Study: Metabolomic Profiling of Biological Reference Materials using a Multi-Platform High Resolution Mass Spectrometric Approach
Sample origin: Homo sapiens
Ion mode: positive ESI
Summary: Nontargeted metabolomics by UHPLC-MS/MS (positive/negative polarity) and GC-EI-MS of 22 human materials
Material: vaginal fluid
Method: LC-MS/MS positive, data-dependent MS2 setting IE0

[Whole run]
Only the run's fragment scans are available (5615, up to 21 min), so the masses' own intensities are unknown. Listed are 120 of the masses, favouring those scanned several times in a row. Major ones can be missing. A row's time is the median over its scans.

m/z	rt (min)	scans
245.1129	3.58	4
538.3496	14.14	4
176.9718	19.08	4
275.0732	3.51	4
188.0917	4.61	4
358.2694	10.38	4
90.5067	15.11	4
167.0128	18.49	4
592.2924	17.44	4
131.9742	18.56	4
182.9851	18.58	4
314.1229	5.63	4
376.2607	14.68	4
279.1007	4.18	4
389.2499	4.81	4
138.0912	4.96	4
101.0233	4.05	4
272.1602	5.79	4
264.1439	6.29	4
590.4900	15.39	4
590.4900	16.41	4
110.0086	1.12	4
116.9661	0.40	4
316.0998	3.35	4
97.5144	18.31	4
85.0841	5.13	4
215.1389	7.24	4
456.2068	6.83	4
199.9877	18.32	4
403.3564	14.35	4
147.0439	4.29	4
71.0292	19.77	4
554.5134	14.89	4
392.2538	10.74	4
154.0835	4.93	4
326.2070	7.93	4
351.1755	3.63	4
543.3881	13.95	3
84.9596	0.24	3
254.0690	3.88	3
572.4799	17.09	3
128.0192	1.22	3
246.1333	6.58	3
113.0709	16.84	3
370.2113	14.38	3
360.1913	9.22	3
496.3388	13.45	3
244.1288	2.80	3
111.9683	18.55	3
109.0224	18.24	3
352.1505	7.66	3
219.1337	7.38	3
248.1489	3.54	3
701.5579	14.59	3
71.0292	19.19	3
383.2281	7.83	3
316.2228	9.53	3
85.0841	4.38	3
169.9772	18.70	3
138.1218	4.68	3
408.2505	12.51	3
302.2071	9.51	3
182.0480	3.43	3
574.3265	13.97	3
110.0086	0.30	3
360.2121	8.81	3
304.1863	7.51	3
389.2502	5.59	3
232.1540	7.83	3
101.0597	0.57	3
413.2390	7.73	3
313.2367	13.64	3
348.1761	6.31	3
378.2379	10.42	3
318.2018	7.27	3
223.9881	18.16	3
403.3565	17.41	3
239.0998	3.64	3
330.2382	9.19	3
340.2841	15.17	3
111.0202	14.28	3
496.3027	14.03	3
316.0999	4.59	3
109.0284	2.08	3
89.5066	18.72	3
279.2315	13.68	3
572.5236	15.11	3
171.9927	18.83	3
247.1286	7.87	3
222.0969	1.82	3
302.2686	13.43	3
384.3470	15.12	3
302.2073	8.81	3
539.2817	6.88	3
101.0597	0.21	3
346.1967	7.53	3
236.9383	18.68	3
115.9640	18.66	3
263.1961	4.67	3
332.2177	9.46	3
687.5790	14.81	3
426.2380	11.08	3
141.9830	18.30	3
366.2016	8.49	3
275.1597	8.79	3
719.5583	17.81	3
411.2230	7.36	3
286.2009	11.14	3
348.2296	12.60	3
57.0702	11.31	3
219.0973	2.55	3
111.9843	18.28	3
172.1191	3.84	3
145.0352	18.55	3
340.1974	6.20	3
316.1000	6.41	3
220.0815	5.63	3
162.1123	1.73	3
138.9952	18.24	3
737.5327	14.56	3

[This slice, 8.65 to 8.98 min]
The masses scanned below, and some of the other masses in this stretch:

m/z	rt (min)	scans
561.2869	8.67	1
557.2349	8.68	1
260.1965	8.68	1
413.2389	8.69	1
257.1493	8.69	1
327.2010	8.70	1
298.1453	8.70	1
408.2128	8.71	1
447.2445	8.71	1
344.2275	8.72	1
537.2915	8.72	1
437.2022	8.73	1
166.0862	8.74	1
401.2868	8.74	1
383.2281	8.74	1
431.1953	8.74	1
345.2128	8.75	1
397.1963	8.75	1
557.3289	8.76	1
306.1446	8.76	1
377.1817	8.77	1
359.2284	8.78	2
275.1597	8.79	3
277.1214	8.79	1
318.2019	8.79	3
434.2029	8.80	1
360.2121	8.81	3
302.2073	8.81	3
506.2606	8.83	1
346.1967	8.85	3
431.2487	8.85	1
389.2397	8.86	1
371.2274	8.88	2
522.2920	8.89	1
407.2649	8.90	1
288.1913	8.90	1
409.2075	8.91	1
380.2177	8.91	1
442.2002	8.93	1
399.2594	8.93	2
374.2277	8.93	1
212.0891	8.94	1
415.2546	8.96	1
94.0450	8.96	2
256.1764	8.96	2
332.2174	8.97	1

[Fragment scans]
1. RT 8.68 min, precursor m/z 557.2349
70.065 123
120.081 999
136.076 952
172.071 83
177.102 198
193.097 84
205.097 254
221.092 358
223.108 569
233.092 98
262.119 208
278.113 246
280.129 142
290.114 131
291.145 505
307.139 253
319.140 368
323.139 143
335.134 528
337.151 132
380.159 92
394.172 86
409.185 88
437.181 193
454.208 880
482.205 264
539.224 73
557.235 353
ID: Likely formula C26H32N6O8 ([M+H]+, ion C26H33N6O8+). (p = 0.98). Class: Polypeptides.
Chance of each structure for C26H32N6O8 [M+H]+: NC(Cc1ccccc1)C(=O)NCC(=O)NCC(=O)NCC(=O)NC(Cc1ccc(O)cc1)C(=O)NCC(=O)O (in silico) 0.07; NC(Cc1ccc(O)cc1)C(=O)NCC(=O)NCC(=O)NCC(=O)NC(Cc1ccccc1)C(=O)NCC(=O)O (in silico) 0.03; not listed 0.90
Peak formulas, by exact mass: 557.235 precursor; 539.224 C26H31N6O7+ loss of H2O; 454.208 C23H28N5O5+; 437.181 C23H25N4O5+; 409.185 C21H29O8+; 394.172 C17H24N5O6+; 337.151 C15H21N4O5+; 335.134 C15H19N4O5+; 323.139 C19H19N2O3+; 291.145 C14H19N4O3+; 290.114 C14H16N3O4+; 280.129 C13H18N3O4+; 278.113 C13H16N3O4+; 262.119 C13H16N3O3+; 233.092 C12H13N2O3+; 223.108 C11H15N2O3+; 221.092 C11H13N2O3+; 205.097 C11H13N2O2+; 193.097 C10H13N2O2+; 177.102 C10H13N2O+; 172.071 C6H10N3O3+; 136.076 C8H10NO+; 120.081 C8H10N+; 70.065 C4H8N+

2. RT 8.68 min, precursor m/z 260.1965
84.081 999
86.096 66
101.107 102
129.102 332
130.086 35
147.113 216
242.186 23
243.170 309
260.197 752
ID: Neutral formula C12H25N3O3 ([M+H]+); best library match H-Lys-Leu-OH, SMILES CC(C)CC(NC(=O)C(N)CCCCN)C(=O)O. The spectrum does not separate it from Lysyl-Isoleucine (CCC(C)C(NC(=O)C(N)CCCCN)C(=O)O). Compound class: Organic acids and derivatives / Carboxylic acids and derivatives.
Peak formulas, by exact mass: 260.197 precursor; 243.170 C12H23N2O3+ loss of NH3; 242.186 C12H24N3O2+ loss of H2O; 147.113 C6H15N2O2+; 130.086 C6H12NO2+; 129.102 C6H13N2O+; 101.107 C5H13N2+; 86.096 C5H12N+; 84.081 C5H10N+

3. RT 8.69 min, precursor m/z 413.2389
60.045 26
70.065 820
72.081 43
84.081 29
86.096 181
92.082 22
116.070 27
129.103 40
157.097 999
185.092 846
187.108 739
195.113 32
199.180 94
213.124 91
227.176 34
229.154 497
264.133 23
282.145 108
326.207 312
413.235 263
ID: Likely formula C19H32N4O6 ([M+H]+, ion C19H33N4O6+). (p = 0.99). Class: Polypeptides.
Peak formulas, by exact mass: 413.235 precursor; 326.207 C16H28N3O4+ loss of C3H5NO2; 282.145 C13H20N3O4+; 229.154 C11H21N2O3+; 213.124 C10H17N2O3+; 199.180 C11H23N2O+; 187.108 C8H15N2O3+; 185.092 C8H13N2O3+; 157.097 C7H13N2O2+; 86.096 C5H12N+; 72.081 C4H10N+; 70.065 C4H8N+

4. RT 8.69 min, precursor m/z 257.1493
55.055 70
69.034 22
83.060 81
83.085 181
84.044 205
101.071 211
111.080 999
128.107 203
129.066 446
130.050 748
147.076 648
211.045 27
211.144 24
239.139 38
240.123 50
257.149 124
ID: Composition C12H21N2O4+; not identified further. (p = 1.00). Class: Carboxylic acids and derivatives.
Peak formulas, by exact mass: 257.149 precursor; 240.123 C12H18NO4+ loss of NH3; 147.076 C5H11N2O3+; 130.050 C5H8NO3+; 129.066 C5H9N2O2+; 128.107 C7H14NO+; 111.080 C7H11O+; 101.071 C4H9N2O+; 84.044 C4H6NO+; 83.085 C6H11+; 83.060 C4H7N2+; 55.055 C4H7+

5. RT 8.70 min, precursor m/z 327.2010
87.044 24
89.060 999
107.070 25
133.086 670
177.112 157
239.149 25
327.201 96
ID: Composition C14H31O8+; not identified further. (p = 1.00). Class: Organooxygen compounds.
Peak formulas, by exact mass: 327.201 precursor; 177.112 C8H17O4+; 133.086 C6H13O3+; 89.060 C4H9O2+

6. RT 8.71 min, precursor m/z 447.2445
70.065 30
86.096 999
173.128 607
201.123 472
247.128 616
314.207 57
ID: Likely formula C19H34N4O8 ([M+H]+, ion C19H35N4O8+). (p = 1.00).
Peak formulas, by exact mass: 314.207 C15H28N3O4+; 247.128 C10H19N2O5+; 201.123 C9H17N2O3+; 173.128 C8H17N2O2+; 86.096 C5H12N+

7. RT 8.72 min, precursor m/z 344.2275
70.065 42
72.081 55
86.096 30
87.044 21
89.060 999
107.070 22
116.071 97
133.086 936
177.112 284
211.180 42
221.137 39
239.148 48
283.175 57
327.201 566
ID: [M+NH4]+ of C14H30O8: heptaethylene glycol, OCCOCCOCCOCCOCCOCCOCCO. (p = 0.95). Class: Organooxygen compounds.
Chance of each structure for C14H30O8 [M+NH4]+: heptaethylene glycol, OCCOCCOCCOCCOCCOCCOCCO 0.95; not listed 0.05
Peak formulas, by exact mass: 327.201 C14H31O8+ loss of NH3; 283.175 C12H27O7+ loss of C2H7NO; 239.148 C10H23O6+; 177.112 C8H17O4+; 133.086 C6H13O3+; 89.060 C4H9O2+

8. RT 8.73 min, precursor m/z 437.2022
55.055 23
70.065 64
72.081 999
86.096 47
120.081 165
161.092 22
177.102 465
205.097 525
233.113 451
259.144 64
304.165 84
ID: Likely formula C20H28N4O7 ([M+H]+, ion C20H29N4O7+). (p = 0.99).
Chance of each structure for C20H28N4O7 [M+H]+: CC(C)C(NC(=O)C(Cc1ccccc1)NC(=O)CN)C(=O)NC(CC(=O)O)C(=O)O (in silico) 0.21; not listed 0.79
Peak formulas, by exact mass: 304.165 C16H22N3O3+; 259.144 C15H19N2O2+; 233.113 C9H17N2O5+; 205.097 C11H13N2O2+; 177.102 C10H13N2O+; 120.081 C8H10N+; 86.096 C5H12N+; 72.081 C4H10N+; 70.065 C4H8N+

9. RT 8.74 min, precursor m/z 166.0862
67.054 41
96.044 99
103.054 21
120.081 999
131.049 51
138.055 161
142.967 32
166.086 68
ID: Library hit: Phenylalanine; C9H11NO2; [M+H]+; NC(Cc1ccccc1)C(=O)O. Isomers are not excluded. Belongs to Organic acids and derivatives / Carboxylic acids and derivatives.
Peak formulas, by exact mass: 166.086 precursor; 131.049 C9H7O+ loss of H2O + NH3; 120.081 C8H10N+ loss of CH2O2; 103.054 C8H7+ loss of CH5NO2

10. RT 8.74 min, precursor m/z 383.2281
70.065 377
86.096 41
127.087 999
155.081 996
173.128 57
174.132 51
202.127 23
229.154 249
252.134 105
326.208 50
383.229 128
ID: Likely formula C18H30N4O5 ([M+H]+, ion C18H31N4O5+). (p = 0.99). Class: Polypeptides.
Chance of each structure for C18H30N4O5 [M+H]+: CC(C)CC(NC(=O)C1CCCN1C(=O)C1CCCN1C(=O)CN)C(=O)O (in silico) 0.10; CCC(C)C(NC(=O)C1CCCN1C(=O)C1CCCN1C(=O)CN)C(=O)O (in silico) 0.06; not listed 0.84
Peak formulas, by exact mass: 383.229 precursor; 326.208 C16H28N3O4+ loss of C2H3NO; 252.134 C12H18N3O3+; 229.154 C11H21N2O3+; 173.128 C8H17N2O2+; 155.081 C7H11N2O2+; 127.087 C6H11N2O+; 86.096 C5H12N+; 70.065 C4H8N+

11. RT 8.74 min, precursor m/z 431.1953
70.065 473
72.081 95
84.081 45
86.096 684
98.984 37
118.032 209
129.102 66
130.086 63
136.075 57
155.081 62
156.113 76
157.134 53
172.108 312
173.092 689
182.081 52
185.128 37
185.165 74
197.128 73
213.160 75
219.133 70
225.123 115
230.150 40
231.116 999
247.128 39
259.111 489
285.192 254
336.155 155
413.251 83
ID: Ion formula probably C18H31N4O6S+. (p = 0.65).
Peak formulas, by exact mass: 336.155 C16H22N3O5+; 285.192 C13H25N4O3+; 259.111 C11H19N2O3S+; 230.150 C10H20N3O3+; 225.123 C11H17N2O3+; 219.133 C9H19N2O4+; 213.160 C11H21N2O2+; 197.128 C10H17N2O2+; 185.165 C10H21N2O+; 182.081 C9H12NO3+; 173.092 C7H13N2O3+; 172.108 C7H14N3O2+; 157.134 C8H17N2O+; 156.113 C7H14N3O+; 155.081 C7H11N2O2+; 136.075 C8H10NO+; 130.086 C6H12NO2+; 129.102 C6H13N2O+; 118.032 C4H8NOS+; 86.096 C5H12N+; 84.081 C5H10N+; 72.081 C4H10N+; 70.065 C4H8N+

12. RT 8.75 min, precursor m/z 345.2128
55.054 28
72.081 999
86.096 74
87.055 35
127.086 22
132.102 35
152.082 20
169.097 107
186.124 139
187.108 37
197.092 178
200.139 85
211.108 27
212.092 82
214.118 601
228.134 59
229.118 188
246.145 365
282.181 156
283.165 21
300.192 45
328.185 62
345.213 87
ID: Likely formula C15H28N4O5 ([M+H]+, ion C15H29N4O5+). (p = 0.91).
Chance of each structure for C15H28N4O5 [M+H]+: Val-Asn-Ile, CCC(C)C(NC(=O)C(CC(N)=O)NC(=O)C(N)C(C)C)C(=O)O 0.17; Val-Asn-Leu, CC(C)CC(NC(=O)C(CC(N)=O)NC(=O)C(N)C(C)C)C(=O)O 0.14; not listed 0.69
Peak formulas, by exact mass: 345.213 precursor; 300.192 C14H26N3O4+ loss of CH3NO; 282.181 C14H24N3O3+ loss of CH5NO2; 246.145 C10H20N3O4+ loss of C5H9NO; 229.118 C10H17N2O4+; 228.134 C10H18N3O3+; 214.118 C9H16N3O3+; 212.092 C10H14NO4+; 200.139 C9H18N3O2+; 197.092 C9H13N2O3+; 186.124 C8H16N3O2+; 169.097 C8H13N2O2+; 86.096 C5H12N+; 72.081 C4H10N+

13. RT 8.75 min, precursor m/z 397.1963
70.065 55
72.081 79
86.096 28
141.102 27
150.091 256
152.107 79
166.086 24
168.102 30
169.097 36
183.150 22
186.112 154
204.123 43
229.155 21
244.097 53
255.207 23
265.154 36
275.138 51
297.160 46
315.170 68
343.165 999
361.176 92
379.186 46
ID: Likely formula C19H28N2O7 ([M+H]+, ion C19H29N2O7+). (p = 0.90). Class: Carboxylic acids and derivatives.
Peak formulas, by exact mass: 379.186 C19H27N2O6+ loss of H2O; 361.176 C19H25N2O5+ loss of 2 H2O; 343.165 C19H23N2O4+ loss of 3 H2O; 315.170 C18H23N2O3+; 297.160 C18H21N2O2+; 275.138 C15H19N2O3+; 204.123 C9H18NO4+; 186.112 C9H16NO3+; 152.107 C9H14NO+; 150.091 C9H12NO+; 72.081 C4H10N+; 70.065 C4H8N+

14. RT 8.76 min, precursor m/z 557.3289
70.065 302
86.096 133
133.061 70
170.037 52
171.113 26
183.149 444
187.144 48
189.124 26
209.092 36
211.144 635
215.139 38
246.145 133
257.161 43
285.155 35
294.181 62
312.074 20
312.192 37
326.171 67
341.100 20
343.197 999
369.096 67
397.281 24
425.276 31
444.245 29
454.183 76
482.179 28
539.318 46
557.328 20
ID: Likely formula C25H44N6O8 ([M+H]+, ion C25H45N6O8+). (p = 1.00). Class: Polypeptides.
Peak formulas, by exact mass: 557.328 precursor; 539.318 C25H43N6O7+ loss of H2O; 343.197 C15H27N4O5+; 326.171 C15H24N3O5+; 294.181 C15H24N3O3+; 257.161 C11H21N4O3+; 246.145 C10H20N3O4+; 211.144 C11H19N2O2+; 187.144 C9H19N2O2+; 183.149 C10H19N2O+; 133.061 C4H9N2O3+; 86.096 C5H12N+; 70.065 C4H8N+

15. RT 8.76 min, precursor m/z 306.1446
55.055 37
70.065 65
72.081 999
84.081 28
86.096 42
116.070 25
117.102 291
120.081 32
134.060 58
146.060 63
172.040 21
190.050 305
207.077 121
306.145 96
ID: Level 3: related to the [M+H]+ ion of Val-trp, CC(C)C(N)C(=O)NC(Cc1c[nH]c2ccccc12)C(=O)O, with +O -CH2 (+1.9793 Da). Formula C15H19N3O4, [M+H]+. The scaffold is a hypothesis.
Peak formulas, by exact mass: 306.145 precursor; 207.077 C10H11N2O3+ loss of C5H9NO; 190.050 C10H8NO3+; 172.040 C10H6NO2+; 146.060 C9H8NO+; 134.060 C8H8NO+; 120.081 C8H10N+; 116.070 C5H10NO2+; 86.096 C5H12N+; 84.081 C5H10N+; 72.081 C4H10N+; 70.065 C4H8N+; 55.055 C4H7+

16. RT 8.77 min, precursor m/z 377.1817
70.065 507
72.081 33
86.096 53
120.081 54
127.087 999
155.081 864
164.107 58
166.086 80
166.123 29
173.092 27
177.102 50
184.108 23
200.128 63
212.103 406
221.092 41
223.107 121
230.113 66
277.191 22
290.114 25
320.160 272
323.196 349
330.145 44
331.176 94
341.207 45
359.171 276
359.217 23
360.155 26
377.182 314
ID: Likely formula C18H24N4O5 ([M+H]+, ion C18H25N4O5+). (p = 1.00). Class: Polypeptides.
Chance of each structure for C18H24N4O5 [M+H]+: NCC(=O)N1CCCC1C(=O)NCC(=O)NC(Cc1ccccc1)C(=O)O (in silico) 0.25; not listed 0.75
Peak formulas, by exact mass: 377.182 precursor; 359.171 C18H23N4O4+ loss of H2O; 331.176 C17H23N4O3+ loss of CH2O2; 330.145 C17H20N3O4+ loss of CH5NO; 320.160 C16H22N3O4+ loss of C2H3NO; 230.113 C9H16N3O4+; 223.107 C11H15N2O3+; 221.092 C11H13N2O3+; 212.103 C9H14N3O3+; 200.128 C10H18NO3+; 177.102 C10H13N2O+; 166.086 C9H12NO2+; 164.107 C10H14NO+; 155.081 C7H11N2O2+; 127.087 C6H11N2O+; 120.081 C8H10N+; 86.096 C5H12N+; 70.065 C4H8N+

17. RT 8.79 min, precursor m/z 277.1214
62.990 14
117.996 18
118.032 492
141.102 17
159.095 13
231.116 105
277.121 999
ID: Likely formula C11H20N2O4S ([M+H]+, ion C11H21N2O4S+). (p = 0.96). Class: Carboxylic acids and derivatives.
Peak formulas, by exact mass: 277.121 precursor; 231.116 C10H19N2O2S+ loss of CH2O2; 118.032 C4H8NOS+

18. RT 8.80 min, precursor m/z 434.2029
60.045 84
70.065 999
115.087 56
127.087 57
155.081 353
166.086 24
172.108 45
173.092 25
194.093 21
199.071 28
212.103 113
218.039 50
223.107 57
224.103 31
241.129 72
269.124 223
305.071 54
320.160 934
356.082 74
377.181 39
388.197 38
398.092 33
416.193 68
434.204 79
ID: Likely formula C20H27N5O6 ([M+H]+, ion C20H28N5O6+). (p = 1.00). Class: Polypeptides.
Chance of each structure for C20H27N5O6 [M+H]+: NCC(=O)NCC(=O)N1CCCC1C(=O)NCC(=O)NC(Cc1ccccc1)C(=O)O (in silico) 0.24; not listed 0.76
Peak formulas, by exact mass: 434.204 precursor; 416.193 C20H26N5O5+ loss of H2O; 320.160 C16H22N3O4+; 269.124 C11H17N4O4+; 241.129 C10H17N4O3+; 223.107 C11H15N2O3+; 212.103 C9H14N3O3+; 172.108 C7H14N3O2+; 155.081 C7H11N2O2+; 127.087 C6H11N2O+; 115.087 C5H11N2O+; 70.065 C4H8N+; 60.045 C2H6NO+

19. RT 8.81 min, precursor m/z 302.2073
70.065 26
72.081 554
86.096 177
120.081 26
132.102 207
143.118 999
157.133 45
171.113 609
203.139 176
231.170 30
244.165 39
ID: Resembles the [M+H]+ spectrum of H-Leu-Ile-OH (CCC(C)C(NC(=O)C(N)CC(C)C)C(=O)O, m/z 245.1860); the precursor differs by +C2H3NO. Ion C14H28N3O4+, neutral C14H27N3O4. Treat the relationship as a lead only.
Peak formulas, by exact mass: 203.139 C9H19N2O3+ loss of C5H9NO; 143.118 C7H15N2O+; 132.102 C6H14NO2+; 120.081 C8H10N+; 86.096 C5H12N+; 72.081 C4H10N+; 70.065 C4H8N+

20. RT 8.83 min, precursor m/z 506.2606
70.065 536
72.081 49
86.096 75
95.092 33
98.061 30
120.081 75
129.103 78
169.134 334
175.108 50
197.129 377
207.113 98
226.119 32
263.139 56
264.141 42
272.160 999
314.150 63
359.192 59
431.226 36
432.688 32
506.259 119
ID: Ion formula probably C24H36N5O7+. (p = 0.84).
Chance of each structure for C24H35N5O7 [M+H]+: CC(NC(=O)C(N)Cc1ccc(O)cc1)C(=O)N1CCCC1C(=O)NC(C(=O)NCC(=O)O)C(C)C (in silico) 0.15; CC(C)C(NC(=O)C1CCCN1C(=O)C(N)CCC(N)=O)C(=O)NC(Cc1ccc(O)cc1)C(=O)O (in silico) 0.03; not listed 0.82
Peak formulas, by exact mass: 506.259 precursor; 359.192 C15H27N4O6+; 314.150 C17H20N3O3+; 272.160 C12H22N3O4+; 263.139 C14H19N2O3+; 207.113 C11H15N2O2+; 197.129 C10H17N2O2+; 175.108 C7H15N2O3+; 169.134 C9H17N2O+; 129.103 C6H13N2O+; 120.081 C8H10N+; 86.096 C5H12N+; 72.081 C4H10N+; 70.065 C4H8N+

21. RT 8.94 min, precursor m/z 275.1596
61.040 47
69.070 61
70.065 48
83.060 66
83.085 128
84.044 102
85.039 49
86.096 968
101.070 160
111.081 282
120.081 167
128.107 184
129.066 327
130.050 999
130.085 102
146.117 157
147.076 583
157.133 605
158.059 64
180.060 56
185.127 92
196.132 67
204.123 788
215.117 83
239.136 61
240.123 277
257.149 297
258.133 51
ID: Likely formula C12H22N2O5 ([M+H]+, ion C12H23N2O5+). (p = 0.99). Class: Carboxylic acids and derivatives.
Chance of each structure for C12H22N2O5 [M+H]+: N(2)-(3-hydroxy-3-methylhexanoyl)-glutamine, CCCC(C)(O)CC(=O)NC(CCC(N)=O)C(=O)O 0.18; 5-amino-2-(3-hydroxyheptanoylamino)-5-oxopentanoic acid, CCCCC(O)CC(=O)NC(CCC(N)=O)C(=O)O (in silico) 0.14; not listed 0.68
Peak formulas, by exact mass: 258.133 C12H20NO5+ loss of NH3; 257.149 C12H21N2O4+ loss of H2O; 240.123 C12H18NO4+ loss of H2O + NH3; 204.123 C9H18NO4+ loss of C3H5NO; 196.132 C11H18NO2+ loss of CH5NO3; 157.133 C8H17N2O+; 147.076 C5H11N2O3+; 146.117 C7H16NO2+; 130.085 C6H12NO2+; 130.050 C5H8NO3+; 129.066 C5H9N2O2+; 128.107 C7H14NO+; 120.081 C8H10N+; 111.081 C7H11O+; 101.070 C4H9N2O+; 86.096 C5H12N+; 85.039 C3H5N2O+; 84.044 C4H6NO+; 83.085 C6H11+; 83.060 C4H7N2+; 70.065 C4H8N+; 69.070 C5H9+

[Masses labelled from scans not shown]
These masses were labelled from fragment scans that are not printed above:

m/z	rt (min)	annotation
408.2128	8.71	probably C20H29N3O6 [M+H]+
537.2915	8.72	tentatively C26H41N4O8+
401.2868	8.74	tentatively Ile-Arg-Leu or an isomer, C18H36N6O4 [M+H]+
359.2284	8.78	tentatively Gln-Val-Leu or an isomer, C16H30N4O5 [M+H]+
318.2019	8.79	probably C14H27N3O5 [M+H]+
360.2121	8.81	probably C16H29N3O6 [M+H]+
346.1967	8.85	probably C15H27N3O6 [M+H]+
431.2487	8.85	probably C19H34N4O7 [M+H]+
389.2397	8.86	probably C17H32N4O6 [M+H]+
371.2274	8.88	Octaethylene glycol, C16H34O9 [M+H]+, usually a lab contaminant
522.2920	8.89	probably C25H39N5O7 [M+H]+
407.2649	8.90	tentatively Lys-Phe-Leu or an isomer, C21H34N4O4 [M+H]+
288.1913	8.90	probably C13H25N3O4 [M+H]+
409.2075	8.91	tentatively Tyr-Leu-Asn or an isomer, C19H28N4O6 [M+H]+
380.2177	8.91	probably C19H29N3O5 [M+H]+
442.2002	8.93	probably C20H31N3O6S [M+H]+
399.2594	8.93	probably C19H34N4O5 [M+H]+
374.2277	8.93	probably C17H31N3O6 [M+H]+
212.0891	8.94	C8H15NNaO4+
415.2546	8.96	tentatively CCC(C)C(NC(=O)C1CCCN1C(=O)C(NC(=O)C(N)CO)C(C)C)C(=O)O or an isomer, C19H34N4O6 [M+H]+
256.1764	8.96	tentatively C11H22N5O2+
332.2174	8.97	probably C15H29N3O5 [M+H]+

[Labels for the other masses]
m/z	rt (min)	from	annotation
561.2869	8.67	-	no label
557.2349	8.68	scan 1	probably C26H32N6O8 [M+H]+
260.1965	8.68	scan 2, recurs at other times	putatively H-Lys-Leu-OH or an isomer, C12H25N3O3 [M+H]+ (perhaps background, or a peak's tail)
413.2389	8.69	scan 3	probably C19H32N4O6 [M+H]+
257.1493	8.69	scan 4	C12H21N2O4+
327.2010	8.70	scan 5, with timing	probably [M+H]+ of the molecule that gives 344.2275 (heptaethylene glycol), usually a lab contaminant
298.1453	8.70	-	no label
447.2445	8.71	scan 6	probably C19H34N4O8 [M+H]+
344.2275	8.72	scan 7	heptaethylene glycol, C14H30O8 [M+NH4]+, usually a lab contaminant
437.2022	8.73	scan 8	probably C20H28N4O7 [M+H]+
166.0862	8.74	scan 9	putatively Phenylalanine, C9H11NO2 [M+H]+
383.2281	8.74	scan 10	probably C18H30N4O5 [M+H]+
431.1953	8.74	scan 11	tentatively C18H31N4O6S+
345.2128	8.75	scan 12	probably C15H28N4O5 [M+H]+
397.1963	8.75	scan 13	probably C19H28N2O7 [M+H]+
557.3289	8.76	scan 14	probably C25H44N6O8 [M+H]+
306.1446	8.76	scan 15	probably C15H19N3O4 [M+H]+
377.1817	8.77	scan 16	probably C18H24N4O5 [M+H]+
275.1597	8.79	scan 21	probably C12H22N2O5 [M+H]+
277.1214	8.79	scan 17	probably C11H20N2O4S [M+H]+
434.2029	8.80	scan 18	probably C20H27N5O6 [M+H]+
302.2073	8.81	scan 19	probably C14H27N3O4 [M+H]+
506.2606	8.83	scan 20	tentatively C24H36N5O7+
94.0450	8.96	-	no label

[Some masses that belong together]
- At 8.72 min, 2 masses probably come from one molecule, heptaethylene glycol (C14H30O8), usually a lab contaminant: 344.2275 [M+NH4]+ and 327.2010 [M+H]+.